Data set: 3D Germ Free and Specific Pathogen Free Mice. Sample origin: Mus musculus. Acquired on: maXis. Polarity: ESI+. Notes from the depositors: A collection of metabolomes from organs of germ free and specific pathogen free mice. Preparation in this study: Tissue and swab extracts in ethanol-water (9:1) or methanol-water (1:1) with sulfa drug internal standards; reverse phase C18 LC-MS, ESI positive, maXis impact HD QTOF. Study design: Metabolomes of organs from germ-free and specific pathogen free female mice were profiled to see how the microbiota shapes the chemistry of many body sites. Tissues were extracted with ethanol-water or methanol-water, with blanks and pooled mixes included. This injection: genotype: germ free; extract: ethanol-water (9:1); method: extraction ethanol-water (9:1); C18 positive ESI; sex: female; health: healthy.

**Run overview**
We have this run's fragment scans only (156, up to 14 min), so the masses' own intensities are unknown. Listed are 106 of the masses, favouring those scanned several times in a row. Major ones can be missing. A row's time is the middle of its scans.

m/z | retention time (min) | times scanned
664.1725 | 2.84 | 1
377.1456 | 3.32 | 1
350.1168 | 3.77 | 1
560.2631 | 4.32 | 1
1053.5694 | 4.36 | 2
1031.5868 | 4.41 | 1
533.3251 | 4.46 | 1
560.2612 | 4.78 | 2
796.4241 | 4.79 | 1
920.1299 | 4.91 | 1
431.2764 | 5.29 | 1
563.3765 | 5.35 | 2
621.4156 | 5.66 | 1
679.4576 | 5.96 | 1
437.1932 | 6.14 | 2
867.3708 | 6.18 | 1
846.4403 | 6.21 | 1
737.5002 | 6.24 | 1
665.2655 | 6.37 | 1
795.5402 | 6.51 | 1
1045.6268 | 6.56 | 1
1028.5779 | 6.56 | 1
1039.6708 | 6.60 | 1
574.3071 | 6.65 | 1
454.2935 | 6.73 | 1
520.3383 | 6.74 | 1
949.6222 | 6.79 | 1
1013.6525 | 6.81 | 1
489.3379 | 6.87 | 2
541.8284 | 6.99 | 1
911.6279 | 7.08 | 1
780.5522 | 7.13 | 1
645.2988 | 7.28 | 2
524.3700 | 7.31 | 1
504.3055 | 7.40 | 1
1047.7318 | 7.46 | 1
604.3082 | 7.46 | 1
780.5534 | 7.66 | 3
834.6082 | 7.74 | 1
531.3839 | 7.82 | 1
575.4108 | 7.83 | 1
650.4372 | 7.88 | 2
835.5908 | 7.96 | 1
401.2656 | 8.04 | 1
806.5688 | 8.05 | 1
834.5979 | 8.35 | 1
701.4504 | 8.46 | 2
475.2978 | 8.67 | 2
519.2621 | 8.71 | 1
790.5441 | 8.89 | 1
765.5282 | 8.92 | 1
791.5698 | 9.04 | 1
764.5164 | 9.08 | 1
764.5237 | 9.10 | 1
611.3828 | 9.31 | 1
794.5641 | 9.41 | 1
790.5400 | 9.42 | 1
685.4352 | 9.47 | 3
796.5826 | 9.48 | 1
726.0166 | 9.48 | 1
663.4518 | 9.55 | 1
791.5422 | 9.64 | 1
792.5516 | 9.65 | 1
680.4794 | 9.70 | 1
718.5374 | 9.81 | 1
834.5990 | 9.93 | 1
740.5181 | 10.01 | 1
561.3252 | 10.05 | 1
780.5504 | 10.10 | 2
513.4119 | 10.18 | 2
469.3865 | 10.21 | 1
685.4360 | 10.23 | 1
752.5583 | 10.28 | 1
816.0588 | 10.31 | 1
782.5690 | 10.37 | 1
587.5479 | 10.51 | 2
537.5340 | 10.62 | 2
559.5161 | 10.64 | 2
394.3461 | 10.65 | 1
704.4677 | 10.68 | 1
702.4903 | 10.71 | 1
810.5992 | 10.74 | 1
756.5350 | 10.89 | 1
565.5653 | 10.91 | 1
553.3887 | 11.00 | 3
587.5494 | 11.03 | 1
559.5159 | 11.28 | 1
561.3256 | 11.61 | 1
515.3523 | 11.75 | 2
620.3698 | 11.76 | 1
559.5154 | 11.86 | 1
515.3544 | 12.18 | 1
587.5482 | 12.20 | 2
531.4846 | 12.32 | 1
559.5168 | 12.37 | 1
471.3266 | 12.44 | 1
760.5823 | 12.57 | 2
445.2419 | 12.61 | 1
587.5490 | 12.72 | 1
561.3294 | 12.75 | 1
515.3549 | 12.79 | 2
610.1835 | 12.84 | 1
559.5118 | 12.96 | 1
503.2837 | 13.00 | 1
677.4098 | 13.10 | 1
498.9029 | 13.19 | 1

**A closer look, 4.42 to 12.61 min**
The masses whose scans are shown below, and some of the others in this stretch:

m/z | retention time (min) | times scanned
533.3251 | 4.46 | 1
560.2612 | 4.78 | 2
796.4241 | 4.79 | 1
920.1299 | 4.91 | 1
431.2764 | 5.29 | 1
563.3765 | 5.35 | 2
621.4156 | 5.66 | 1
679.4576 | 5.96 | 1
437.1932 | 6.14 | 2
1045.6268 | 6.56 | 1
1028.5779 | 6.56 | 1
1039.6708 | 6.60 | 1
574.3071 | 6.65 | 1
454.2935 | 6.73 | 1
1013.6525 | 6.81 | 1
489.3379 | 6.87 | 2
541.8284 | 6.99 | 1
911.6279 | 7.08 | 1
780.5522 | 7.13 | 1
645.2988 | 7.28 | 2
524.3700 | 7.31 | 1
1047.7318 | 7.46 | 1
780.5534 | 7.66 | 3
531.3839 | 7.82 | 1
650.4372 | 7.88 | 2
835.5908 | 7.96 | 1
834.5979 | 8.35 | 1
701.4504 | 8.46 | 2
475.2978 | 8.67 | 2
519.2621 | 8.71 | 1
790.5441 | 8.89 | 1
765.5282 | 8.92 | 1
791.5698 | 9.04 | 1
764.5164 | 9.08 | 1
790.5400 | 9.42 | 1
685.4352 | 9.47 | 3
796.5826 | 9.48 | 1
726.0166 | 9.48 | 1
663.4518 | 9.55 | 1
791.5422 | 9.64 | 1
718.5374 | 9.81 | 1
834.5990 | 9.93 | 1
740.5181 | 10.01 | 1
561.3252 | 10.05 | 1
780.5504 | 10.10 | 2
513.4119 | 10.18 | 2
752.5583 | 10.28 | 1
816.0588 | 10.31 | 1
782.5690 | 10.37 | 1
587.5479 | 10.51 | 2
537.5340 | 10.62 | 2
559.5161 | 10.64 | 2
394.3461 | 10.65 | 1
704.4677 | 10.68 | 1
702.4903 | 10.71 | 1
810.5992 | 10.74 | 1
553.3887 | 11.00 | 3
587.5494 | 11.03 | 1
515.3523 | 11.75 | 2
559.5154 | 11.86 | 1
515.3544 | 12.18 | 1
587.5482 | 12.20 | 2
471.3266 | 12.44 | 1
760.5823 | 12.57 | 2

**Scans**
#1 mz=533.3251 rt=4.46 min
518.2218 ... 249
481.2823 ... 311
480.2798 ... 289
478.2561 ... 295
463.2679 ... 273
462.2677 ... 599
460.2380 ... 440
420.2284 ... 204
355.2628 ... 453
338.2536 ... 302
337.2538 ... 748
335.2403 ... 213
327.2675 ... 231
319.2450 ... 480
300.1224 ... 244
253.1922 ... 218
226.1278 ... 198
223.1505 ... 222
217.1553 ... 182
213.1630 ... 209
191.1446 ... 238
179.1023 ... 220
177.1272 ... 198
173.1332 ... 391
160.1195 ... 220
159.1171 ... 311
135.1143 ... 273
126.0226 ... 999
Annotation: Tentatively Taurocholic acid, CC(CCC(=O)NCCS(=O)(=O)O)C1CCC2C3C(O)CC4CC(O)CCC4(C)C3CC(O)C12C or a related isomer (C26H45NO7S, [M+NH4]+).
Peak assignments: 126.0226 = C2H8NO3S+; 159.1171 = C12H15+; 173.1332 = C13H17+; 177.1272 = C12H17O+; 179.1023 = C6H15N2O4+; 213.1630 = C16H21+; 217.1553 = C10H21N2O3+; 223.1505 = C14H23S+; 226.1278 = C8H20NO6+; 253.1922 = C14H25N2O2+; 319.2450 = C21H35S+; 327.2675 = C23H35O+; 335.2403 = C21H35OS+ (C5H14N2O6 lost); 338.2536 = C16H36NO6+ (C10H13NOS lost); 355.2628 = C24H35O2+; 460.2380 = C22H38NO7S+ (C4H11N lost); 462.2677 = C26H40NO4S+; 480.2798 = C26H42NO5S+ (2 H2O + NH3 lost)

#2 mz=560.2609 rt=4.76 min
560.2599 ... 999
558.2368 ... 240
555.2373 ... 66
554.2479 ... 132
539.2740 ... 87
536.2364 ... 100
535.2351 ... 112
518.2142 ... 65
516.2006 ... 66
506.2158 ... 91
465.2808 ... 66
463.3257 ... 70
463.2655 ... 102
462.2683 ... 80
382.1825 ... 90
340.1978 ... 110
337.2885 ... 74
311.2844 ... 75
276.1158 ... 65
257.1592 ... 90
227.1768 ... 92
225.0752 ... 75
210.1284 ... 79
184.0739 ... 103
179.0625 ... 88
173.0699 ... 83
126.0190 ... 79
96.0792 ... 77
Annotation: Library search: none. No formula scored well. Mass differences fit C3H6 to 518.2142. Fragments with one fitting formula: 126.0190 C5H4NO3+.

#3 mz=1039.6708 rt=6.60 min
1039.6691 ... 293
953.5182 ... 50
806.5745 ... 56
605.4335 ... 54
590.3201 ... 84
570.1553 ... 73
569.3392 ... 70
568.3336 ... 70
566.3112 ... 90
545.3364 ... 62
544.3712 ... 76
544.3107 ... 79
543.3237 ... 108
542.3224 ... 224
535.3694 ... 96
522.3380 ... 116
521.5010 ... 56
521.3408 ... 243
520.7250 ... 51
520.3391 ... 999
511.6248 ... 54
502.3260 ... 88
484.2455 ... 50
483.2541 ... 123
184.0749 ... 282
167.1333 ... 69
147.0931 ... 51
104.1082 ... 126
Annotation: Tentative composition C52H101N2O14P2+. This ion alone may not settle the call. Some main peaks are unassigned, so the spectrum may be mixed.

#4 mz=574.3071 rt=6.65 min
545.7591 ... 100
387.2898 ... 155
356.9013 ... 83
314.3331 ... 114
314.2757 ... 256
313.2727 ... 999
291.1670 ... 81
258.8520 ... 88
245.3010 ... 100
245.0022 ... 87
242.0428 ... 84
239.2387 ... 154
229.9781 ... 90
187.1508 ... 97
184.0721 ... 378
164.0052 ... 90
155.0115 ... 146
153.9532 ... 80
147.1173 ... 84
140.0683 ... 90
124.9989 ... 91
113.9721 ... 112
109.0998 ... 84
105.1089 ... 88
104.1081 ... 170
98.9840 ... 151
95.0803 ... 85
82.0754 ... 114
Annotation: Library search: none. No formula scored well. Fragments with one fitting formula: 147.1173 C11H15+.

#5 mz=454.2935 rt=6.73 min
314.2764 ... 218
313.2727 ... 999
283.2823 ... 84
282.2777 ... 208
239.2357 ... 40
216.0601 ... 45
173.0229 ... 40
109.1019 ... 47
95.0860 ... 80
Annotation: [M+H]+ of LPE 16:0, C21H44NO7P (rule-based lipid annotation). Branching and the place of the chain on the backbone are not determined.
Peak assignments: 95.0860 = C7H11+; 109.1019 = C8H13+; 239.2357 = C16H31O+; 282.2777 = C18H36NO+ (C3H9O6P lost); 313.2727 = C19H37O3+ (C2H8NO4P lost)

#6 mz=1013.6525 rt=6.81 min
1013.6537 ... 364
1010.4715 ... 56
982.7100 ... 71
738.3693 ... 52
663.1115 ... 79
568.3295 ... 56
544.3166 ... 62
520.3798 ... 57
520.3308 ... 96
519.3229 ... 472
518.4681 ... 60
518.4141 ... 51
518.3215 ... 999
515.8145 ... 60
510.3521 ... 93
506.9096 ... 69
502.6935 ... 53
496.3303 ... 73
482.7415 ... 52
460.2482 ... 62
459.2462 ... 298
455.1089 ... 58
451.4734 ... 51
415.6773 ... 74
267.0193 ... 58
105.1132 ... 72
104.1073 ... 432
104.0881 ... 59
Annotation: Composition C48H100N2NaO14P2+; not identified further. This ion alone may not settle the call.
Peak assignments: 104.1073 = C5H14NO+; 1013.6537 = C48H100N2NaO14P2+ (precursor)

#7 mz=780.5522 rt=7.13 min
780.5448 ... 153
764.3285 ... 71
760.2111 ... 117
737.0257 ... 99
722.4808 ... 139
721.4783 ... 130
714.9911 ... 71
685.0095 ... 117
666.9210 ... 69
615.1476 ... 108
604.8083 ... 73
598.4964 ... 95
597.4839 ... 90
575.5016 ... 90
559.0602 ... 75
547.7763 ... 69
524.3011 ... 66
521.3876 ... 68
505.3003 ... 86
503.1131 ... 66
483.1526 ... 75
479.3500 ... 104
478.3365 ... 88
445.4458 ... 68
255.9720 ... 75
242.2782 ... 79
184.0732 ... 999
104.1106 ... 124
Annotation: C44H79NO8P+; most likely C44H78NO8P as [M+H]+. No structure assigned.
Peak assignments: 479.3500 = C25H52O6P+; 575.5016 = C37H67O4+; 721.4783 = C41H70O8P+ (C3H9N lost); 780.5448 = C44H79NO8P+ (precursor)

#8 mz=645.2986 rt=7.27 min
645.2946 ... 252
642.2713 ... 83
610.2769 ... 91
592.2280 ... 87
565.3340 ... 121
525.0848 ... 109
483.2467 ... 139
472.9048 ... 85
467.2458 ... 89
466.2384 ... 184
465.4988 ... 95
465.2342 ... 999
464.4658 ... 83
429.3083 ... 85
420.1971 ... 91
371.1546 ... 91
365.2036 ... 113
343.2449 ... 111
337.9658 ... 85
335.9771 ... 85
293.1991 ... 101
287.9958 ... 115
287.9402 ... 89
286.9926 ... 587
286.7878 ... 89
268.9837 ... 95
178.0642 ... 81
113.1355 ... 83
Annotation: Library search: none. No formula scored well. Mass differences fit HPO3 to 565.3340, C6H10O5 to 483.2467, C6H12O6 to 465.2342.

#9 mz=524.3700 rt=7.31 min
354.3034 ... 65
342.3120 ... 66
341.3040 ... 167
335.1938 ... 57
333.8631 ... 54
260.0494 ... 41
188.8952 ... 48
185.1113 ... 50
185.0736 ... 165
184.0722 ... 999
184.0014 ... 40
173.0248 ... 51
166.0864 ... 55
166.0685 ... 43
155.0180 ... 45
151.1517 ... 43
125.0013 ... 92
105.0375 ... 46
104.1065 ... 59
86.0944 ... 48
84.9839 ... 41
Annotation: [M+H]+ of LPC 18:0, C26H54NO7P (rule-based lipid annotation). The spectrum gives chain length, not branching or attachment site.
Peak assignments: 104.1065 = C5H14NO+; 166.0864 = C9H12NO2+; 184.0014 = C3H7NO6P+; 341.3040 = C21H41O3+ (C5H14NO4P lost)

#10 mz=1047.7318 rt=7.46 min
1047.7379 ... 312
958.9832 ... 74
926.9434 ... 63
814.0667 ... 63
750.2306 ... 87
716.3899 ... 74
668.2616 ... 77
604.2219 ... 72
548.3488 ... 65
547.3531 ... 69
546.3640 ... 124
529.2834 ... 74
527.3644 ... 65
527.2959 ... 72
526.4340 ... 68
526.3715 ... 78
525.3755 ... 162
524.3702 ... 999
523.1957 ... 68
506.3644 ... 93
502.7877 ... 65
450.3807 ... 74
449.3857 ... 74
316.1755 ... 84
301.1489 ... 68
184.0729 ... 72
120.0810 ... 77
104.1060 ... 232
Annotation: Composition C52H109N2O14P2+; not identified further. A better scan would help confirm this. Some main peaks are unassigned, so the spectrum may be mixed.

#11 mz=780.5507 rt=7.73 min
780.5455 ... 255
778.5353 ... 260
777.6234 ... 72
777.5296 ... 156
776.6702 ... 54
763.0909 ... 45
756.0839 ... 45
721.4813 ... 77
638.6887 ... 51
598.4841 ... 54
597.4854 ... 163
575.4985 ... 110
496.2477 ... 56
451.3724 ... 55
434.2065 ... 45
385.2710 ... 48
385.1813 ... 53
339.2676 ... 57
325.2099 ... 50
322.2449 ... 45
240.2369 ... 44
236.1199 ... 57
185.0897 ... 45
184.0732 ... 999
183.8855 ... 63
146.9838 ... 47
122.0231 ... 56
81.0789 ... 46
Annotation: Likely the lipid PC 36:5 (C44H78NO8P, [M+H]+).
Peak assignments: 122.0231 = C6H4NO2+; 146.9838 = C4H4O4P+; 385.1813 = C26H25O3+; 385.2710 = C18H42O6P+; 496.2477 = C25H39NO7P+; 721.4813 = C41H70O8P+ (C3H9N lost); 780.5455 = C44H79NO8P+ (precursor)

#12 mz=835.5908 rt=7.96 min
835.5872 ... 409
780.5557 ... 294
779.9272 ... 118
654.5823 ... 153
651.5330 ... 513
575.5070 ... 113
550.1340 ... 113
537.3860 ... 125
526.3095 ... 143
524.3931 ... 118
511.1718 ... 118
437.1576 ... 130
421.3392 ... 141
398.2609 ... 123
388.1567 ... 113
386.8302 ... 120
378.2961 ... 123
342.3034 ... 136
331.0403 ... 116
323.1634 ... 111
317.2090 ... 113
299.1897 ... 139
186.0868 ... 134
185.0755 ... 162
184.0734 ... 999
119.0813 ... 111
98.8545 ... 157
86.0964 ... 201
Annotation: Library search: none. No formula scored well. Fragments with one fitting formula: 119.0813 C4H11N2O2+, 86.0964 C5H12N+.

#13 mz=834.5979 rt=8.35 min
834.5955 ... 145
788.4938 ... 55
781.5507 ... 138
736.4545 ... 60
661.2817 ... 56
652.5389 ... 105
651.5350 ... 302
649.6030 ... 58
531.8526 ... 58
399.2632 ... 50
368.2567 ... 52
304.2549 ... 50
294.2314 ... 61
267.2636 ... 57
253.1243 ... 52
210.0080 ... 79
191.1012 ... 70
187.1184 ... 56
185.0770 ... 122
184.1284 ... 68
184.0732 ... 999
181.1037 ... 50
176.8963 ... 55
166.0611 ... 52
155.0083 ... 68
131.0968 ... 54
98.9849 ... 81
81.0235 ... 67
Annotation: PC 40:6, C48H84NO8P, [M+H]+; phosphatidylcholine by its class-specific fragments.
Peak assignments: 98.9849 = H4O4P+; 781.5507 = C48H78O6P+ (2 H2O + NH3 lost); 834.5955 = C48H85NO8P+ (precursor)

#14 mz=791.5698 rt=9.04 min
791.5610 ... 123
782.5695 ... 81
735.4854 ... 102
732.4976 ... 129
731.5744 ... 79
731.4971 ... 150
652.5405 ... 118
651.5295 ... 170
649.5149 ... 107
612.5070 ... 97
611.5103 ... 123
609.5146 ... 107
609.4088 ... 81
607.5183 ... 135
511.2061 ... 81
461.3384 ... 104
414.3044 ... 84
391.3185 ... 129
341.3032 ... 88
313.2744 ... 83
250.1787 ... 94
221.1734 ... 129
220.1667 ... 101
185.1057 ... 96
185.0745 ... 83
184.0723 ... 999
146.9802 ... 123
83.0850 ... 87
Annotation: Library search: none. No formula scored well. Mass differences fit C3H9N to 732.4976, C6H12O6 to 611.5103. Fragments with one fitting formula: 83.0850 C6H11+.

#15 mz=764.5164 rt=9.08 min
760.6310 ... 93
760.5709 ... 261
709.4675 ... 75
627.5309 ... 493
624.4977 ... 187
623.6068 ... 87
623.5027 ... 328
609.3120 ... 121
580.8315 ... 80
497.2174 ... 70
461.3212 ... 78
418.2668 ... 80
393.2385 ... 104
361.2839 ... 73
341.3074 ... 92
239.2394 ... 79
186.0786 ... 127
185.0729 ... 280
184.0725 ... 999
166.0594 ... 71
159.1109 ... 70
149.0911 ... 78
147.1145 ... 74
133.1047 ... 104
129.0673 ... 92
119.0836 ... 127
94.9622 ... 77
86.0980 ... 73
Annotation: Composition C43H75NO8P+; not identified further. A better scan would help confirm this.
Peak assignments: 393.2385 = C19H38O6P+; 623.5027 = C41H67O4+ (C2H8NO4P lost); 627.5309 = C41H71O4+ (C2H4NO4P lost)

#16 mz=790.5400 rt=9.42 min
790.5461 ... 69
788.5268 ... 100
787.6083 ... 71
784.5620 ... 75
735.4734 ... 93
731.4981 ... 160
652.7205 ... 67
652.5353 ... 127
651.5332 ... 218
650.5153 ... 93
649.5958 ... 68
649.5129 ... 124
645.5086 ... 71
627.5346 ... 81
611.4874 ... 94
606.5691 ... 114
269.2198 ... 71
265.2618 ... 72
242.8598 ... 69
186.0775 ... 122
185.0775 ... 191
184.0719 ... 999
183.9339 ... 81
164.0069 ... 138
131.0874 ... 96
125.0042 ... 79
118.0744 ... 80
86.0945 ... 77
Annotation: Tentative composition C45H77NO8P+.
Peak assignments: 627.5346 = C41H71O4+ (C4H6NO4P lost); 651.5332 = C43H71O4+ (C2H6NO4P lost); 731.4981 = C43H72O7P+ (C2H5NO lost); 790.5461 = C45H77NO8P+ (precursor)

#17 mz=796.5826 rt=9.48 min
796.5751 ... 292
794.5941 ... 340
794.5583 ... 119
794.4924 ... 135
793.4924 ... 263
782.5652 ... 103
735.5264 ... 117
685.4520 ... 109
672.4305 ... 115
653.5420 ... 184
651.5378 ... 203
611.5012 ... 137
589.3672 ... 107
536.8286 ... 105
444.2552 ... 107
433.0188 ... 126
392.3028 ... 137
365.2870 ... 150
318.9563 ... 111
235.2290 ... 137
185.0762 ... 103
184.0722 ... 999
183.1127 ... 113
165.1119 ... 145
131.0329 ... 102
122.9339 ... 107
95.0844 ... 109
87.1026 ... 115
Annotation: Tentative composition C45H83NO8P+.

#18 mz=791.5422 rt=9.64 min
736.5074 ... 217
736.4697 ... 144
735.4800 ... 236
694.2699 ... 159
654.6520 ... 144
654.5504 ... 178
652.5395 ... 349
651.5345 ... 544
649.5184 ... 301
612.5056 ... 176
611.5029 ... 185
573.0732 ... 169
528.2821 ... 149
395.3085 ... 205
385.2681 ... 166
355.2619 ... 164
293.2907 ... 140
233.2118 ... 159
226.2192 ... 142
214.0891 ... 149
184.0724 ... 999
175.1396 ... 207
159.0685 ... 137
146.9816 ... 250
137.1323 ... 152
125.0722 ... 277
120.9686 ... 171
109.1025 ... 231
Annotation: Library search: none. No formula scored well. Mass differences fit C4H8 to 735.4800. Fragments with one fitting formula: 137.1323 C10H17+.

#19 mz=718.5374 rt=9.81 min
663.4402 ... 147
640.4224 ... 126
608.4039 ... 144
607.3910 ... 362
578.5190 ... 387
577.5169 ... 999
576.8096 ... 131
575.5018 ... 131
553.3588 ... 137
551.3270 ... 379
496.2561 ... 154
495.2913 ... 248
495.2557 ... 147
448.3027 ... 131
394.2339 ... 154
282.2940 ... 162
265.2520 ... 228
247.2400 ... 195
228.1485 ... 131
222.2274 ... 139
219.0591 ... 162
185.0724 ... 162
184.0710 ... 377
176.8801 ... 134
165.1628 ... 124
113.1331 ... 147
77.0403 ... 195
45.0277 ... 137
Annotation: Composition C39H77NO8P+; not identified further.

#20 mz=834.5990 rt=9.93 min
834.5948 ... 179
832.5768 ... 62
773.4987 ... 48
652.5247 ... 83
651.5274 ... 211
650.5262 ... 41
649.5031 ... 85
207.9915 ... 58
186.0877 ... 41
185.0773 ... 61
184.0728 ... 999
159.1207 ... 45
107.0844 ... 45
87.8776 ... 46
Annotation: Likely the lipid PC 40:6 (C48H84NO8P, [M+H]+).

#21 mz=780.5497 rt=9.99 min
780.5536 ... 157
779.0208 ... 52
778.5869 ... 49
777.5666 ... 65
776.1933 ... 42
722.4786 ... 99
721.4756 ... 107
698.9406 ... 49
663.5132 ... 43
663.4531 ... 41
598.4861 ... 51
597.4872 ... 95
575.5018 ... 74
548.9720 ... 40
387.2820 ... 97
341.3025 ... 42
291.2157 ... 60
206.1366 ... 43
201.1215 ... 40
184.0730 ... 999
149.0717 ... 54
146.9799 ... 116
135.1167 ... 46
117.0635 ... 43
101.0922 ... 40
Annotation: C44H79NO8P+; most likely C44H78NO8P as [M+H]+. No structure assigned.
Peak assignments: 135.1167 = C10H15+; 291.2157 = C15H31O5+; 575.5018 = C37H67O4+; 663.4531 = C42H64O4P+; 663.5132 = C40H72O5P+ (C4H7NO3 lost); 722.4786 = C40H69NO8P+ (C4H10 lost); 780.5536 = C44H79NO8P+ (precursor)

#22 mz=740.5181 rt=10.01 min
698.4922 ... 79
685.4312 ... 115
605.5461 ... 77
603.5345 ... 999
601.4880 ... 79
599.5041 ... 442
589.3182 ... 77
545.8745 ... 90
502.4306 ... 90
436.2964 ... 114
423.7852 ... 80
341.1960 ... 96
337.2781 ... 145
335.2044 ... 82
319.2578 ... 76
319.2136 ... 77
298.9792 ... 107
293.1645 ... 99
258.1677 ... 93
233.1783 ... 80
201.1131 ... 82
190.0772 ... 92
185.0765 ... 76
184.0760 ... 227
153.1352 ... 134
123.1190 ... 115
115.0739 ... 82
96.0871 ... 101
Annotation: Tentative composition C41H75NO8P+.
Peak assignments: 201.1131 = C10H17O4+; 337.2781 = C24H35N+•; 436.2964 = C25H43NO3P+; 599.5041 = C39H67O4+ (C2H8NO4P lost); 603.5345 = C39H71O4+ (C2H4NO4P lost)

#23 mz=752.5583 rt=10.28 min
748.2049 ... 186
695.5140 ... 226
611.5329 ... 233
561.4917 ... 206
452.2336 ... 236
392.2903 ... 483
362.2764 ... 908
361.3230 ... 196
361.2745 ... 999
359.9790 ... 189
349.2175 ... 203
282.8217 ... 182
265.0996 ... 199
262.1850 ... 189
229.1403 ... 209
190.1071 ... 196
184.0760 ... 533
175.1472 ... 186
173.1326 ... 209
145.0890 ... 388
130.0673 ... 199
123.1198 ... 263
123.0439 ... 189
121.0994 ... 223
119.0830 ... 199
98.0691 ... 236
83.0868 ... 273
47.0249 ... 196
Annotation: Composition C43H79NO7P+; not identified further. Likely class: Glycerophospholipids.
Peak assignments: 123.0439 = C7H7O2+; 173.1326 = C13H17+; 175.1472 = C13H19+; 190.1071 = C8H16NO4+; 349.2175 = C24H29O2+; 361.2745 = C23H37O3+; 392.2903 = C20H43NO4P+; 452.2336 = C24H37O6P+•

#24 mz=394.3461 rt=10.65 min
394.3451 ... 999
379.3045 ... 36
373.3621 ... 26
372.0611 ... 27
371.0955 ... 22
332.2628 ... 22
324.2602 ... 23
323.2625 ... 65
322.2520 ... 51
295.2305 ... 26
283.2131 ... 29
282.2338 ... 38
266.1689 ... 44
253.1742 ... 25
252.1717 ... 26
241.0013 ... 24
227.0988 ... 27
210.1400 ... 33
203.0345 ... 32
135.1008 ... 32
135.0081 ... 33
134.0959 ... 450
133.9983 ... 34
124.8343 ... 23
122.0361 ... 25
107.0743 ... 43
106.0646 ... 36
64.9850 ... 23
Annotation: C28H44N+; most likely C28H43N as [M+H]+. No structure assigned. Likely class: Benzene and substituted derivatives.
Peak assignments: 106.0646 = C7H8N+; 134.0959 = C9H12N+; 322.2520 = C23H32N+ (C5H12 lost); 323.2625 = C23H33N+•; 394.3451 = C28H44N+ (precursor)

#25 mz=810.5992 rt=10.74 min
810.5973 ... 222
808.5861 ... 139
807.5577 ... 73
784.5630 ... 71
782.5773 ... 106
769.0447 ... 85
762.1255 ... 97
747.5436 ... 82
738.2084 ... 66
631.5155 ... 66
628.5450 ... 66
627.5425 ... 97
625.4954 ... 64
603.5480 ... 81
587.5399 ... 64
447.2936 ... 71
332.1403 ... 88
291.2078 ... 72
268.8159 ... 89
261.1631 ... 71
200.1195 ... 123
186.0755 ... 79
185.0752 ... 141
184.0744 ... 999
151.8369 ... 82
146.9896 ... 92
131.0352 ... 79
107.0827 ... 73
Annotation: Level 3: PC 38:4 | C46H84NO8P | [M+H]+. Sum composition; the individual chains are not resolved.
Peak assignments: 186.0755 = C8H12NO4+; 261.1631 = C20H21+; 291.2078 = C15H32O3P+; 332.1403 = C18H23NO3P+; 587.5399 = C39H71O3+; 625.4954 = C37H70O5P+ (C9H15NO3 lost); 782.5773 = C45H83O8P+•; 810.5973 = C46H85NO8P+ (precursor)

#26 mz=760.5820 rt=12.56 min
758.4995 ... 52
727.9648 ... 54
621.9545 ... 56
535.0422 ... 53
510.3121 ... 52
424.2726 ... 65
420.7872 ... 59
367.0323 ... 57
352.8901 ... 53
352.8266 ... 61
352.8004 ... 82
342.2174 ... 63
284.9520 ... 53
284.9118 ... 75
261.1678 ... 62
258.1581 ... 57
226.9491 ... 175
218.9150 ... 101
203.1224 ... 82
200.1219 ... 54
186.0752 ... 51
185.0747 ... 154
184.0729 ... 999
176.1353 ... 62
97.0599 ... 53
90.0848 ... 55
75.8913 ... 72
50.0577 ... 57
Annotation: [M+H]+ of PC 34:1, C42H82NO8P (rule-based lipid annotation). Only the total of carbons and double bonds is known.
Peak assignments: 342.2174 = C18H33NO3P+

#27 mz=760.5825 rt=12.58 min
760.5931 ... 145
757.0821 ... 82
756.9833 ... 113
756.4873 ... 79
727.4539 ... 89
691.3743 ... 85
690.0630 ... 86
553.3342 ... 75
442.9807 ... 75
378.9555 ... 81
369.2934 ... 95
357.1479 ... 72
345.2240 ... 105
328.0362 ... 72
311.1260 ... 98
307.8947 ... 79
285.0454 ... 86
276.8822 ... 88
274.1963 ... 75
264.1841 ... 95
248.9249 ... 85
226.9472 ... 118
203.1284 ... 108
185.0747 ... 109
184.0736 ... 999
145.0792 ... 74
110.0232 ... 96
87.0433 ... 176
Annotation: Lipid: PC 34:1 (C42H82NO8P, [M+H]+). Only the total of carbons and double bonds is known.
Peak assignments: 87.0433 = C4H7O2+; 110.0232 = C5H4NO2+; 203.1284 = C10H19O4+; 760.5931 = C42H83NO8P+ (precursor)

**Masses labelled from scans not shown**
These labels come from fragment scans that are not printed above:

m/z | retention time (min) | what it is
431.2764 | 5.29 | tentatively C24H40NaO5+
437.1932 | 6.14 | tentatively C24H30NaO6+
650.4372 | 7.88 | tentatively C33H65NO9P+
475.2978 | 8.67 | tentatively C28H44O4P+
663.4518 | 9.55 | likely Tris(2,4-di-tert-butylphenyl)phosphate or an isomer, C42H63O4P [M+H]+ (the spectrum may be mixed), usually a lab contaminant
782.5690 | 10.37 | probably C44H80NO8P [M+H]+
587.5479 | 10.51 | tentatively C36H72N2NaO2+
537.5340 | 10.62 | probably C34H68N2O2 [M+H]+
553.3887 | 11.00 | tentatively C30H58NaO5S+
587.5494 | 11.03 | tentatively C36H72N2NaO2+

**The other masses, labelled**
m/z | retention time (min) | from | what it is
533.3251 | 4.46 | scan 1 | tentatively Taurocholic acid or an isomer, C26H45NO7S [M+NH4]+
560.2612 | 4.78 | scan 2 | no label
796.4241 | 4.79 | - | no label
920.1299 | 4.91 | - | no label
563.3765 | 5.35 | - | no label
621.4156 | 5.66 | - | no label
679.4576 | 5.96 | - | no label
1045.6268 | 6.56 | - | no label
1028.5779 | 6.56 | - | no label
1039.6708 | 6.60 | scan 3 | tentatively C52H101N2O14P2+ (the spectrum may be mixed)
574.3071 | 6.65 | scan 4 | no label
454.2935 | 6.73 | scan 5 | LPE 16:0, C21H44NO7P [M+H]+
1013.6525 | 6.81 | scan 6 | probably C48H100N2NaO14P2+
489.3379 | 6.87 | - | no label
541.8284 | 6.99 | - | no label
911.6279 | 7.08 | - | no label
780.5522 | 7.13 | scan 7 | probably C44H78NO8P [M+H]+
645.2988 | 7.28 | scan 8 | no label
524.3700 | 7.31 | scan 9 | LPC 18:0, C26H54NO7P [M+H]+
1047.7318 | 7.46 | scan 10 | probably C52H109N2O14P2+ (the spectrum may be mixed)
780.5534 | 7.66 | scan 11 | likely PC 36:5, C44H78NO8P [M+H]+
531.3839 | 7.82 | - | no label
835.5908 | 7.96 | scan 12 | no label
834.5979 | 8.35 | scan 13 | PC 40:6, C48H84NO8P [M+H]+
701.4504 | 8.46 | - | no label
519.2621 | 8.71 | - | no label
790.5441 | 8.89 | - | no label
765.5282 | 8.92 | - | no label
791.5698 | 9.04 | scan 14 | no label
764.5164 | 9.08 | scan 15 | probably C43H75NO8P+
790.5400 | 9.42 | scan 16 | tentatively C45H77NO8P+
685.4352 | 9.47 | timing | probably [M+Na]+ of the molecule that gives 663.4518 (likely Tris(2,4-di-tert-butylphenyl)phosphate or an isomer), usually a lab contaminant
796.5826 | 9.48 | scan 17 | tentatively C45H83NO8P+
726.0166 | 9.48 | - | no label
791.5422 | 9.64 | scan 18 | no label
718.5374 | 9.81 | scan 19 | probably C39H77NO8P+
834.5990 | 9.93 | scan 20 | likely PC 40:6, C48H84NO8P [M+H]+
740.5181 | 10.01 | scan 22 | tentatively C41H75NO8P+
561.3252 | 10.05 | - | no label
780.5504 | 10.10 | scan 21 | probably C44H78NO8P [M+H]+
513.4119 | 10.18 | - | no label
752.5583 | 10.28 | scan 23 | C43H79NO7P+
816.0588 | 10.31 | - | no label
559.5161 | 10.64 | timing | probably [M+Na]+ of the molecule that gives 537.5340 (C34H68N2O2)
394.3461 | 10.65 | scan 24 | probably C28H43N [M+H]+
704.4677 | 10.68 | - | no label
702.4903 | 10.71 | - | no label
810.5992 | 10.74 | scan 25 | PC 38:4, C46H84NO8P [M+H]+
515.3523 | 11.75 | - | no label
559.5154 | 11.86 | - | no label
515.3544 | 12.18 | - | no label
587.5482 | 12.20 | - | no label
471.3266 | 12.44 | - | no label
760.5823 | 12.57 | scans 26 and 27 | PC 34:1, C42H82NO8P [M+H]+

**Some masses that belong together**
- At 9.55 min, 2 masses probably come from one molecule, likely Tris(2,4-di-tert-butylphenyl)phosphate or an isomer (C42H63O4P), usually a lab contaminant: 663.4518 [M+H]+ and 685.4352 [M+Na]+.
- At 10.62 min, 2 masses probably come from one molecule, C34H68N2O2: 537.5340 [M+H]+ and 559.5161 [M+Na]+.